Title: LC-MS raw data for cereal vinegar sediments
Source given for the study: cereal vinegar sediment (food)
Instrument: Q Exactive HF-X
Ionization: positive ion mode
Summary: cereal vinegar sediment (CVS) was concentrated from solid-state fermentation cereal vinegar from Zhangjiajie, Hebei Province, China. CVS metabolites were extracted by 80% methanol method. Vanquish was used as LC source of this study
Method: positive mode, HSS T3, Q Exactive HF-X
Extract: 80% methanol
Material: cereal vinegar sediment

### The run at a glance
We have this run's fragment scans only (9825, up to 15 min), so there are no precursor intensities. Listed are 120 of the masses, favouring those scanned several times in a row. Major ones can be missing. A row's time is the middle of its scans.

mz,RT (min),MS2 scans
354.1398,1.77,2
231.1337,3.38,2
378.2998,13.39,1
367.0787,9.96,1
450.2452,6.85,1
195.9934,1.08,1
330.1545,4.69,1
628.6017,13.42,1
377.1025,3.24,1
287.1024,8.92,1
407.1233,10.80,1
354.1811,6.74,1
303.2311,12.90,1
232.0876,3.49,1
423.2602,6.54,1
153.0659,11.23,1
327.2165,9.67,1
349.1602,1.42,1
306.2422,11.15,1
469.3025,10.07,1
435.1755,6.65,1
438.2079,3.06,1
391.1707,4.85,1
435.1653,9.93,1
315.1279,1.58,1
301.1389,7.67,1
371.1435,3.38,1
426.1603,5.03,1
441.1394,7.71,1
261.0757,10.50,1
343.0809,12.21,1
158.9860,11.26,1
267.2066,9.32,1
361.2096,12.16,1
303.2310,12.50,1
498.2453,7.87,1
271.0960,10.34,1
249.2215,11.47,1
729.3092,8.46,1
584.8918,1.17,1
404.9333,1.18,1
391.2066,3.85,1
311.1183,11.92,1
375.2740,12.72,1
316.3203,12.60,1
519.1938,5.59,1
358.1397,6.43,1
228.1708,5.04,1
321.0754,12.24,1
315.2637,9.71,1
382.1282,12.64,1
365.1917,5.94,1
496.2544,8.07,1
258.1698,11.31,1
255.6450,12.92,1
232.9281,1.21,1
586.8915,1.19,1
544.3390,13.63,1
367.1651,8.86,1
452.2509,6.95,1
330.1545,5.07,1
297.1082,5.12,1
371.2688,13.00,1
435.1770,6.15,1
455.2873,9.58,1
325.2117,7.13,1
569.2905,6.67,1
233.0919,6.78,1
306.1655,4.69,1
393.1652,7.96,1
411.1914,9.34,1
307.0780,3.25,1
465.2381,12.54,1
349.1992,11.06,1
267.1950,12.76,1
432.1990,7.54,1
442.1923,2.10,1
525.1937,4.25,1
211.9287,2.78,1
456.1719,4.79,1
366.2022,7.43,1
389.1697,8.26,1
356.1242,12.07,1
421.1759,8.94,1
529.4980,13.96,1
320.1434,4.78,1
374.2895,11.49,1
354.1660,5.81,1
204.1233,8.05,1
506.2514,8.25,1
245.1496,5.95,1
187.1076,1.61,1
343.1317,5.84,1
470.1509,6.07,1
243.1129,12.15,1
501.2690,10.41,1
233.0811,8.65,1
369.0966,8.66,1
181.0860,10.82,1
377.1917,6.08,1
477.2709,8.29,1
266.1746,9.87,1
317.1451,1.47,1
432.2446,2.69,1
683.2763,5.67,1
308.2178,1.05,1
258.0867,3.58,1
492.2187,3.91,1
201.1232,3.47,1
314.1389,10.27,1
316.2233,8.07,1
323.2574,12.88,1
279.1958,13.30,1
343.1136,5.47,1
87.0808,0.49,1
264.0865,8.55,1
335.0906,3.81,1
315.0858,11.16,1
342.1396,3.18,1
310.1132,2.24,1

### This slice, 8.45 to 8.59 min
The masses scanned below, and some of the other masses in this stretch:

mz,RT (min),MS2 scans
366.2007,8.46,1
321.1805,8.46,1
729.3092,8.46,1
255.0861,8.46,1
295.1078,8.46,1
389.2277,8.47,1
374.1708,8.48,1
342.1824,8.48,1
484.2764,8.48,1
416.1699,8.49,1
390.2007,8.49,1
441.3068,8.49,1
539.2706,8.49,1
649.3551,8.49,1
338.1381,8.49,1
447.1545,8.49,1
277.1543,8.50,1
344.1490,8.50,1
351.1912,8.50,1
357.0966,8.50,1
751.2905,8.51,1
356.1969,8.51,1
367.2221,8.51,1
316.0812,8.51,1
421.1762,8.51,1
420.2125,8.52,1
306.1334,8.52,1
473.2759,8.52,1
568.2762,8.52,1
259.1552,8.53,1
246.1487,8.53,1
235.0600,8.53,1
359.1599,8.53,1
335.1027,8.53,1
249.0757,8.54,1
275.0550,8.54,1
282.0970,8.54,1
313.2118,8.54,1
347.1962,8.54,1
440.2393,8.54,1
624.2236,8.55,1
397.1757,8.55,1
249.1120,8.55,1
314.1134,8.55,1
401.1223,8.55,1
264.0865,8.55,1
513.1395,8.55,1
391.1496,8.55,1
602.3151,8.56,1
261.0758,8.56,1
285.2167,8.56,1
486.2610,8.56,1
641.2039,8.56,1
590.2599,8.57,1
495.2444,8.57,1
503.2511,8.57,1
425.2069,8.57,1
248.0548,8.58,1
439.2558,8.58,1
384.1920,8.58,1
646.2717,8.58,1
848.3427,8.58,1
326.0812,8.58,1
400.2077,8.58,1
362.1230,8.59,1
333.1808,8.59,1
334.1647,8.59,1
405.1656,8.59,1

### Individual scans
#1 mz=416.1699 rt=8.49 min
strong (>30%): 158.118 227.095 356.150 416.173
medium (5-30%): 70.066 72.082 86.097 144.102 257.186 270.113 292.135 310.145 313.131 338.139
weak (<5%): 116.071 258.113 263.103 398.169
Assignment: Precursor ion composition C22H26NO7+; no structure assigned.
Fragment ions: 70.066 = C4H8N+; 72.082 = C4H10N+; 86.097 = C5H12N+; 116.071 = C5H10NO2+; 144.102 = C7H14NO2+; 158.118 = C8H16NO2+; 227.095 = C14H13NO2+•; 270.113 = C16H16NO3+; 292.135 = C19H18NO2+; 310.145 = C19H20NO3+; 313.131 = C15H21O7+; 338.139 = C20H20NO4+; 356.150 = C20H22NO5+; 416.173 = precursor

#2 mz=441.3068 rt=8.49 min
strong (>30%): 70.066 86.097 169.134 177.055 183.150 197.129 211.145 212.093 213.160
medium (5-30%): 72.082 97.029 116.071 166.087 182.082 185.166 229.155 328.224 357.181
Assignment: Likely formula C22H40N4O5 ([M+H]+, ion C22H41N4O5+).
Fragment ions: 70.066 = C4H8N+; 72.082 = C4H10N+; 86.097 = C5H12N+; 97.029 = C5H5O2+; 116.071 = C5H10NO2+; 166.087 = C9H12NO2+; 169.134 = C9H17N2O+; 177.055 = C10H9O3+; 182.082 = C9H12NO3+; 183.150 = C10H19N2O+; 185.166 = C10H21N2O+; 197.129 = C10H17N2O2+; 211.145 = C11H19N2O2+; 212.093 = C10H14NO4+; 213.160 = C11H21N2O2+; 229.155 = C11H21N2O3+; 328.224 = C16H30N3O4+

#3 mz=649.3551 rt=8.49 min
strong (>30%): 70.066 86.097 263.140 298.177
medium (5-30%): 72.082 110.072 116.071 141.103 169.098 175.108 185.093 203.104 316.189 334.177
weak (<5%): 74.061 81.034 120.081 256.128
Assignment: Ion formula C31H49N6O9+; adduct and structure open. Class: Polypeptides.
Fragment ions: 70.066 = C4H8N+; 72.082 = C4H10N+; 74.061 = C3H8NO+; 81.034 = C5H5O+; 86.097 = C5H12N+; 110.072 = C5H8N3+; 116.071 = C5H10NO2+; 120.081 = C8H10N+; 141.103 = C7H13N2O+; 169.098 = C8H13N2O2+; 175.108 = C7H15N2O3+; 185.093 = C8H13N2O3+; 203.104 = C8H15N2O4+; 263.140 = C14H19N2O3+; 298.177 = C14H24N3O4+; 316.189 = C14H26N3O5+; 334.177 = C17H24N3O4+

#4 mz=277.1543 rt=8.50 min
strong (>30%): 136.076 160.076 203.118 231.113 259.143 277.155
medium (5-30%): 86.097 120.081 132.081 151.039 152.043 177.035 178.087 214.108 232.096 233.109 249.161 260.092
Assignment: Likely formula C15H20N2O3 ([M+H]+, ion C15H21N2O3+). Class: Carboxylic acids and derivatives.
Fragment ions: 86.097 = C5H12N+; 120.081 = C8H10N+; 132.081 = C9H10N+; 136.076 = C8H10NO+; 151.039 = C8H7O3+; 160.076 = C10H10NO+; 178.087 = C10H12NO2+; 203.118 = C12H15N2O+; 231.113 = C13H15N2O2+; 249.161 = C14H21N2O2+; 277.155 = precursor

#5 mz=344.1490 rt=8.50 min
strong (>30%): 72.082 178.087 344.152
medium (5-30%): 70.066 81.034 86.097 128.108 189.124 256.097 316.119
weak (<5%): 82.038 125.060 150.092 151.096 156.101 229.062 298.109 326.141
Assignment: Ion formula C19H22NO5+; adduct and structure open.
Fragment ions: 70.066 = C4H8N+; 72.082 = C4H10N+; 81.034 = C5H5O+; 86.097 = C5H12N+; 128.108 = C7H14NO+; 150.092 = C9H12NO+; 178.087 = C10H12NO2+; 256.097 = C15H14NO3+; 316.119 = C17H18NO5+; 344.152 = precursor

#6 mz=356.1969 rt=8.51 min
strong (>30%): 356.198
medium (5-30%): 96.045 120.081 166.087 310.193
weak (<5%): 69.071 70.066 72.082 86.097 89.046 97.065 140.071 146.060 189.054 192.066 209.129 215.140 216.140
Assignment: Likely formula C20H25N3O3 ([M+H]+, ion C20H26N3O3+).
Fragment ions: 69.071 = C5H9+; 70.066 = C4H8N+; 72.082 = C4H10N+; 86.097 = C5H12N+; 96.045 = C5H6NO+; 97.065 = C6H9O+; 120.081 = C8H10N+; 140.071 = C7H10NO2+; 146.060 = C9H8NO+; 166.087 = C9H12NO2+; 192.066 = C10H10NO3+; 209.129 = C11H17N2O2+; 215.140 = C10H19N2O3+; 216.140 = C14H18NO+; 310.193 = C19H24N3O+; 356.198 = precursor

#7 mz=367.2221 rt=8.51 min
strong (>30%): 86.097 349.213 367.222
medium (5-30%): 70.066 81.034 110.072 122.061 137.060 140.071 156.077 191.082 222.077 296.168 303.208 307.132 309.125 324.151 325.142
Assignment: Ion formula probably C19H31N2O5+.
Fragment ions: 70.066 = C4H8N+; 81.034 = C5H5O+; 86.097 = C5H12N+; 122.061 = C7H8NO+; 137.060 = C8H9O2+; 140.071 = C7H10NO2+; 191.082 = C10H11N2O2+; 222.077 = C11H12NO4+; 303.208 = C18H27N2O2+; 349.213 = C19H29N2O4+; 367.222 = precursor

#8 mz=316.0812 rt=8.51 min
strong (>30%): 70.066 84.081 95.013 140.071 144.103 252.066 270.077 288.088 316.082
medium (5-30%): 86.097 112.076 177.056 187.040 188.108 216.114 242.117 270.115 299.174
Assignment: Likely formula C16H13NO6 ([M+H]+, ion C16H14NO6+).
Fragment ions: 70.066 = C4H8N+; 95.013 = C5H3O2+; 177.056 = C10H9O3+; 187.040 = C11H7O3+; 252.066 = C15H10NO3+; 270.077 = C15H12NO4+; 288.088 = C15H14NO5+; 316.082 = precursor

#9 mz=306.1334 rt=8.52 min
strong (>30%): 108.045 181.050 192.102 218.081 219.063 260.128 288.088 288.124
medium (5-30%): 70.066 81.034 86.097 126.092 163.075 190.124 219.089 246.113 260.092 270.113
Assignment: Ion formula C16H20NO5+; adduct and structure open.
Fragment ions: 70.066 = C4H8N+; 81.034 = C5H5O+; 86.097 = C5H12N+; 108.045 = C6H6NO+; 126.092 = C7H12NO+; 181.050 = C9H9O4+; 190.124 = C12H16NO+; 192.102 = C11H14NO2+; 219.089 = C12H13NO3+•; 246.113 = C14H16NO3+; 260.092 = C14H14NO4+; 260.128 = C15H18NO3+; 270.113 = C16H16NO3+; 288.124 = C16H18NO4+

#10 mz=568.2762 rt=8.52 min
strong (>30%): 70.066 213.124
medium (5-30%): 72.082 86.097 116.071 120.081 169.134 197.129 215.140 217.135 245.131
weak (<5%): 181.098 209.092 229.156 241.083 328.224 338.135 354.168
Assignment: Likely formula C29H37N5O7 ([M+H]+, ion C29H38N5O7+).
Possible structures for C29H37N5O7 [M+H]+ (probability): O=C1CCC(C(=O)N2CCCC2C(=O)NC(Cc2ccccc2)C(=O)N2CCCC2C(=O)N2CCCC2C(=O)O)N1 (in silico) 0.21; something else 0.79
Fragment ions: 70.066 = C4H8N+; 72.082 = C4H10N+; 86.097 = C5H12N+; 116.071 = C5H10NO2+; 120.081 = C8H10N+; 169.134 = C9H17N2O+; 197.129 = C10H17N2O2+; 213.124 = C10H17N2O3+; 215.140 = C10H19N2O3+; 217.135 = C13H17N2O+; 338.135 = C15H20N3O6+

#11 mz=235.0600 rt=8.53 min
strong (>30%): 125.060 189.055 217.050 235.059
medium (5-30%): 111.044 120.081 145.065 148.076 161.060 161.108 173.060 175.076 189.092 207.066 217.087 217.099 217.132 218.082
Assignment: Level 4: C12H10O5 | [M+H]+.
Fragment ions: 111.044 = C6H7O2+; 145.065 = C10H9O+; 161.060 = C10H9O2+; 173.060 = C11H9O2+; 189.055 = C11H9O3+; 207.066 = C11H11O4+; 217.050 = C12H9O4+; 235.059 = precursor

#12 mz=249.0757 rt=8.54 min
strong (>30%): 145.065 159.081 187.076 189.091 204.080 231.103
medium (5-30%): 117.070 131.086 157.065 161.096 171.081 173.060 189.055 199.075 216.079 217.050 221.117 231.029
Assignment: Ion formula C13H13O5+; adduct and structure open.
Fragment ions: 117.070 = C9H9+; 131.086 = C10H11+; 145.065 = C10H9O+; 157.065 = C11H9O+; 159.081 = C11H11O+; 161.096 = C11H13O+; 171.081 = C12H11O+; 173.060 = C11H9O2+; 187.076 = C12H11O2+; 189.055 = C11H9O3+; 204.080 = C12H12O3+•; 217.050 = C12H9O4+

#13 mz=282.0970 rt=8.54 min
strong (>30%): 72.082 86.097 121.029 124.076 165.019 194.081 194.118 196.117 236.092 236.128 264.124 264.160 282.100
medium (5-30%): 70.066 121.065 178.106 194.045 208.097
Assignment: Likely formula C13H15NO6 ([M+H]+, ion C13H16NO6+).
Fragment ions: 70.066 = C4H8N+; 72.082 = C4H10N+; 86.097 = C5H12N+; 121.029 = C7H5O2+; 121.065 = C8H9O+; 124.076 = C7H10NO+; 165.019 = C8H5O4+; 194.045 = C9H8NO4+; 194.081 = C10H12NO3+; 194.118 = C11H16NO2+; 208.097 = C11H14NO3+; 282.100 = precursor

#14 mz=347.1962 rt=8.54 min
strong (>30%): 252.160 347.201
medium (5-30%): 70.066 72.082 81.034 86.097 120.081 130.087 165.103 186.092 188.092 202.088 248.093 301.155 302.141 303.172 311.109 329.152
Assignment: Ion formula probably C19H27N2O4+.
Fragment ions: 70.066 = C4H8N+; 72.082 = C4H10N+; 81.034 = C5H5O+; 86.097 = C5H12N+; 120.081 = C8H10N+; 130.087 = C6H12NO2+; 165.103 = C9H13N2O+; 186.092 = C12H12NO+; 188.092 = C8H14NO4+; 202.088 = C12H12NO2+; 248.093 = C13H14NO4+; 252.160 = C14H22NO3+; 301.155 = C17H21N2O3+; 302.141 = C17H20NO4+; 303.172 = C17H23N2O3+; 347.201 = precursor

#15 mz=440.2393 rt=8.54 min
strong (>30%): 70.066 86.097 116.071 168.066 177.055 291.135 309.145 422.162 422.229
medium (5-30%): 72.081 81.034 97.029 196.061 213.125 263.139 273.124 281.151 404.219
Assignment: Ion formula probably C21H34N3O7+.
Fragment ions: 70.066 = C4H8N+; 72.081 = C4H10N+; 81.034 = C5H5O+; 86.097 = C5H12N+; 97.029 = C5H5O2+; 116.071 = C5H10NO2+; 168.066 = C8H10NO3+; 177.055 = C10H9O3+; 196.061 = C9H10NO4+; 213.125 = C10H17N2O3+; 263.139 = C14H19N2O3+; 281.151 = C14H21N2O4+; 291.135 = C15H19N2O4+; 404.219 = C21H30N3O5+; 422.229 = C21H32N3O6+

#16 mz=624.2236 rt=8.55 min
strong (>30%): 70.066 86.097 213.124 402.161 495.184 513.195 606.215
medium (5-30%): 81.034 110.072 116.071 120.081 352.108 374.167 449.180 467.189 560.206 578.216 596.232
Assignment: Formula only (level 4): C26H31F2N7O9, [M+H]+.
Fragment ions: 70.066 = C4H8N+; 86.097 = C5H12N+; 110.072 = C5H8N3+; 116.071 = C5H10NO2+; 120.081 = C8H10N+; 213.124 = C10H17N2O3+; 578.216 = C25H31FN6O9+•; 596.232 = C25H32F2N7O8+; 606.215 = C26H30F2N7O8+

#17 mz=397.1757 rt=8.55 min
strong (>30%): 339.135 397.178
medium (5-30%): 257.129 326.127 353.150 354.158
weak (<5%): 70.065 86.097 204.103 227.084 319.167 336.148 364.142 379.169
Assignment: Likely formula C22H24N2O5 ([M+H]+, ion C22H25N2O5+).
Fragment ions: 204.103 = C12H14NO2+; 257.129 = C15H17N2O2+; 326.127 = C18H18N2O4+•; 339.135 = C19H19N2O4+; 353.150 = C20H21N2O4+; 354.158 = C20H22N2O4+•; 397.178 = precursor

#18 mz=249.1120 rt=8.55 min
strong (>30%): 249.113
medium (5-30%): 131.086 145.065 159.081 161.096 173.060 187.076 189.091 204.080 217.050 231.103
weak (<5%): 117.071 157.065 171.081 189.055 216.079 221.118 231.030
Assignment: Ion formula C14H17O4+; adduct and structure open.
Fragment ions: 117.071 = C9H9+; 131.086 = C10H11+; 145.065 = C10H9O+; 157.065 = C11H9O+; 159.081 = C11H11O+; 161.096 = C11H13O+; 171.081 = C12H11O+; 173.060 = C11H9O2+; 187.076 = C12H11O2+; 189.055 = C11H9O3+; 189.091 = C12H13O2+; 204.080 = C12H12O3+•; 216.079 = C13H12O3+•; 221.118 = C13H17O3+; 231.103 = C14H15O3+; 249.113 = precursor

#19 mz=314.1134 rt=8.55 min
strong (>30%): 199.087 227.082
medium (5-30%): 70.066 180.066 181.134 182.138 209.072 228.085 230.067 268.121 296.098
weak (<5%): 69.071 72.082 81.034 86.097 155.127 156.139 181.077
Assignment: Likely formula C16H15N3O4 ([M+H]+, ion C16H16N3O4+).
Possible structures for C16H15N3O4 [M+H]+ (probability): Cc1nc(C(=O)NC(CO)C(=O)O)cc2c1[nH]c1ccccc12 (in silico) 0.17; something else 0.83
Fragment ions: 70.066 = C4H8N+; 72.082 = C4H10N+; 180.066 = C9H10NO3+; 199.087 = C12H11N2O+; 209.072 = C13H9N2O+; 227.082 = C13H11N2O2+

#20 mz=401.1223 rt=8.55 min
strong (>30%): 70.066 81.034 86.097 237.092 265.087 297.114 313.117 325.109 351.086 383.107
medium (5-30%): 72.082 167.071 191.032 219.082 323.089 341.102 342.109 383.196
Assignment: Losses from the precursor: C2H4O2 to 341.102. Fragments with one fitting formula: 86.097 C5H12N+, 81.034 C5H5O+, 72.082 C4H10N+, 70.066 C4H8N+. Commonly read as 86.097 (leucine or isoleucine immonium), 70.066 (proline immonium), though other structures fit.

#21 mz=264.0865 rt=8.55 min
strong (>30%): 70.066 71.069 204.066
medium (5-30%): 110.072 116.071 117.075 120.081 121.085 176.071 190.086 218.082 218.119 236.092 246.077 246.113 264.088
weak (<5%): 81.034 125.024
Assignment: Comes out with scan 13, and together they fit one molecule, C13H15NO6, as [M+H]+ there and [M+H-H2O]+ here. The ion is then C13H14NO5+.
Fragment ions: 70.066 = C4H8N+; 116.071 = C5H10NO2+; 120.081 = C8H10N+; 125.024 = C6H5O3+; 176.071 = C10H10NO2+; 190.086 = C11H12NO2+; 204.066 = C11H10NO3+; 218.082 = C12H12NO3+; 236.092 = C12H14NO4+; 246.077 = C13H12NO4+; 264.088 = precursor

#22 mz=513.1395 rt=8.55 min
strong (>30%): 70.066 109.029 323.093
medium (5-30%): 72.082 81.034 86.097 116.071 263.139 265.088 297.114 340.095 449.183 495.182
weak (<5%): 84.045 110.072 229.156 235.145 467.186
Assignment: Fragments with one fitting formula: 116.071 C5H10NO2+, 109.029 C6H5O2+, 86.097 C5H12N+, 81.034 C5H5O+, 72.082 C4H10N+, 70.066 C4H8N+. Commonly read as 86.097 (leucine or isoleucine immonium), 70.066 (proline immonium), though other structures fit.

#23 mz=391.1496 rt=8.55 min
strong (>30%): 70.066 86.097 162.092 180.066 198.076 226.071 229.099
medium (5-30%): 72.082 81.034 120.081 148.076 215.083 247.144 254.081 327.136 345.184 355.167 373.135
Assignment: Ion formula probably C19H23N2O7+.
Fragment ions: 70.066 = C4H8N+; 72.082 = C4H10N+; 81.034 = C5H5O+; 86.097 = C5H12N+; 120.081 = C8H10N+; 148.076 = C9H10NO+; 162.092 = C10H12NO+; 180.066 = C9H10NO3+; 215.083 = C12H11N2O2+; 226.071 = C10H12NO5+; 254.081 = C15H12NO3+; 327.136 = C18H19N2O4+

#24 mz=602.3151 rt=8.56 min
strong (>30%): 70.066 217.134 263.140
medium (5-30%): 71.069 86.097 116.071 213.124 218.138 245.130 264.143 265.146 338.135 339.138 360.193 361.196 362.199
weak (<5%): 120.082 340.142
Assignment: Ion formula probably C25H44N7O10+. The call may need more than this one scan.
Fragment ions: 70.066 = C4H8N+; 86.097 = C5H12N+; 116.071 = C5H10NO2+; 120.082 = C8H10N+; 213.124 = C10H17N2O3+; 217.134 = C13H17N2O+; 245.130 = C14H17N2O2+; 263.140 = C14H19N2O3+; 264.143 = C7H18N7O4+; 360.193 = C19H26N3O4+; 361.196 = C11H29N4O9+; 362.199 = C20H28NO5+

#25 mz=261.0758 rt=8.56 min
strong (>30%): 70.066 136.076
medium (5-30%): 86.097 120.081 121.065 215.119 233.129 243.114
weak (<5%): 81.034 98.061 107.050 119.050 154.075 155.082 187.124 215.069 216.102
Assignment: Fragments with one fitting formula: 121.065 C8H9O+, 86.097 C5H12N+, 70.066 C4H8N+. Commonly read as 70.066 (proline immonium), though other structures fit.

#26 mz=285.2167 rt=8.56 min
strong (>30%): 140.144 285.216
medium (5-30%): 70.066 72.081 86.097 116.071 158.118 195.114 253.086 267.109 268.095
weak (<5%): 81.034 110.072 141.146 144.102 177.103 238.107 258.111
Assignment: Formula candidates: C15H29N2O3+ 0.86. If right, neutral C15H28N2O3, [M+H]+. If C15H29N2O3+: assigned product ions: 158.118 C8H16NO2+, 140.144 C9H18N+, 116.071 C5H10NO2+, 86.097 C5H12N+, 81.034 C5H5O+, 72.081 C4H10N+, 70.066 C4H8N+.

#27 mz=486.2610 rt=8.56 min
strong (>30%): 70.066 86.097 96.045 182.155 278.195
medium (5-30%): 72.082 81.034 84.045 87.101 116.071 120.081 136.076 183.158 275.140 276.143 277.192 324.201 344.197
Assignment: Fragments with one fitting formula: 120.081 C8H10N+, 116.071 C5H10NO2+, 96.045 C5H6NO+, 86.097 C5H12N+, 84.045 C4H6NO+, 81.034 C5H5O+, 72.082 C4H10N+, 70.066 C4H8N+. Commonly read as 86.097 (leucine or isoleucine immonium), 70.066 (proline immonium), though other structures fit.

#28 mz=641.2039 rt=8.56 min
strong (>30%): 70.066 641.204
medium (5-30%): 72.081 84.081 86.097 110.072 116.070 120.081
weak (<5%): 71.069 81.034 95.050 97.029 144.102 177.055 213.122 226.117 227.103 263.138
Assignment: Fragments with one fitting formula: 120.081 C8H10N+, 110.072 C5H8N3+, 97.029 C5H5O2+, 95.050 C6H7O+, 86.097 C5H12N+, 84.081 C5H10N+, 81.034 C5H5O+, 72.081 C4H10N+, 70.066 C4H8N+. Commonly read as 86.097 (leucine or isoleucine immonium), 70.066 (proline immonium), though other structures fit.

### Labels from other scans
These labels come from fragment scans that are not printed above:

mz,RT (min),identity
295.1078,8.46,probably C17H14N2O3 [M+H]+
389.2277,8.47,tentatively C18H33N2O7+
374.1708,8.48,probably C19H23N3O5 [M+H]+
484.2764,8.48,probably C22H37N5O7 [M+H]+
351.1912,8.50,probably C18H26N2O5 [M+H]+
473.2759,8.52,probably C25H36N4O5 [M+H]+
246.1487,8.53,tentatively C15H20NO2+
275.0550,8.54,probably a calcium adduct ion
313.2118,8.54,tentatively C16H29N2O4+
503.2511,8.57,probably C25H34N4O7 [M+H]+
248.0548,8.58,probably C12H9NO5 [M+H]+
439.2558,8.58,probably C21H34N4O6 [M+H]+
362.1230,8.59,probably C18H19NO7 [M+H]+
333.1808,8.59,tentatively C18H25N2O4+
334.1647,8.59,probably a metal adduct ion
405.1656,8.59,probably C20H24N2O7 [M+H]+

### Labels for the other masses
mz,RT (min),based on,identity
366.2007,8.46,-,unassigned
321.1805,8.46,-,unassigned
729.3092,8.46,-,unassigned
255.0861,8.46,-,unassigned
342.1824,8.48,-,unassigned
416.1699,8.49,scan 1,C22H26NO7+
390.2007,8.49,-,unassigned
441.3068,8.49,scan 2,probably C22H40N4O5 [M+H]+
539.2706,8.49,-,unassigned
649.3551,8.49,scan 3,C31H49N6O9+
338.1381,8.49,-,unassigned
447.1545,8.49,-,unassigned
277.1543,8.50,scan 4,probably C15H20N2O3 [M+H]+
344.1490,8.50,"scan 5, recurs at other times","C19H22NO5+ (perhaps background, or a peak's tail)"
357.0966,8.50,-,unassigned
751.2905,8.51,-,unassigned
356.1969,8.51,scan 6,probably C20H25N3O3 [M+H]+
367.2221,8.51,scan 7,tentatively C19H31N2O5+
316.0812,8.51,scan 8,probably C16H13NO6 [M+H]+
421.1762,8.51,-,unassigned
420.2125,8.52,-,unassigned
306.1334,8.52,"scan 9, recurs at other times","C16H20NO5+ (perhaps background, or a peak's tail)"
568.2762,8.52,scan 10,probably C29H37N5O7 [M+H]+
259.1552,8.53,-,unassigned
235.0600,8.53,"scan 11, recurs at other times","probably C12H10O5 [M+H]+ (perhaps background, or a peak's tail)"
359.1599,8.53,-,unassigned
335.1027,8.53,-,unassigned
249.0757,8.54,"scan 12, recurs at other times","C13H13O5+ (perhaps background, or a peak's tail)"
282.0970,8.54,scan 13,probably C13H15NO6 [M+H]+
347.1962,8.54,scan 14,tentatively C19H27N2O4+
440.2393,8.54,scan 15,tentatively C21H34N3O7+
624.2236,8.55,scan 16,probably C26H31F2N7O9 [M+H]+
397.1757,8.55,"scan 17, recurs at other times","probably C22H24N2O5 [M+H]+ (perhaps background, or a peak's tail)"
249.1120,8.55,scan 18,C14H17O4+
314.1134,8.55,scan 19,probably C16H15N3O4 [M+H]+
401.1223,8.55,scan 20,unassigned
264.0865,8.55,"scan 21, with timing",probably [M+H-H2O]+ of the molecule that gives 282.0970 (C13H15NO6)
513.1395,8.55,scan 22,unassigned
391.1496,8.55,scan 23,tentatively C19H23N2O7+
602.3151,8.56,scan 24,tentatively C25H44N7O10+
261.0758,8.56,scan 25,unassigned
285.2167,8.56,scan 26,unassigned
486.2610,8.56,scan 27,unassigned
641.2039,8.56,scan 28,unassigned
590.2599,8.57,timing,probably [M+Na]+ of the molecule that gives 568.2762 (C29H37N5O7)
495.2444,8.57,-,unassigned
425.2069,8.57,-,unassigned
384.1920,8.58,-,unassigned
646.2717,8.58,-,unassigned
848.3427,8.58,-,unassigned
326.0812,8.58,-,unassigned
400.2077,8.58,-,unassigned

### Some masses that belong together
- At 8.52 min, 2 masses probably come from one molecule, C29H37N5O7: 568.2762 [M+H]+ and 590.2599 [M+Na]+.
- At 8.54 min, 2 masses probably come from one molecule, C13H15NO6: 282.0970 [M+H]+ and 264.0865 [M+H-H2O]+.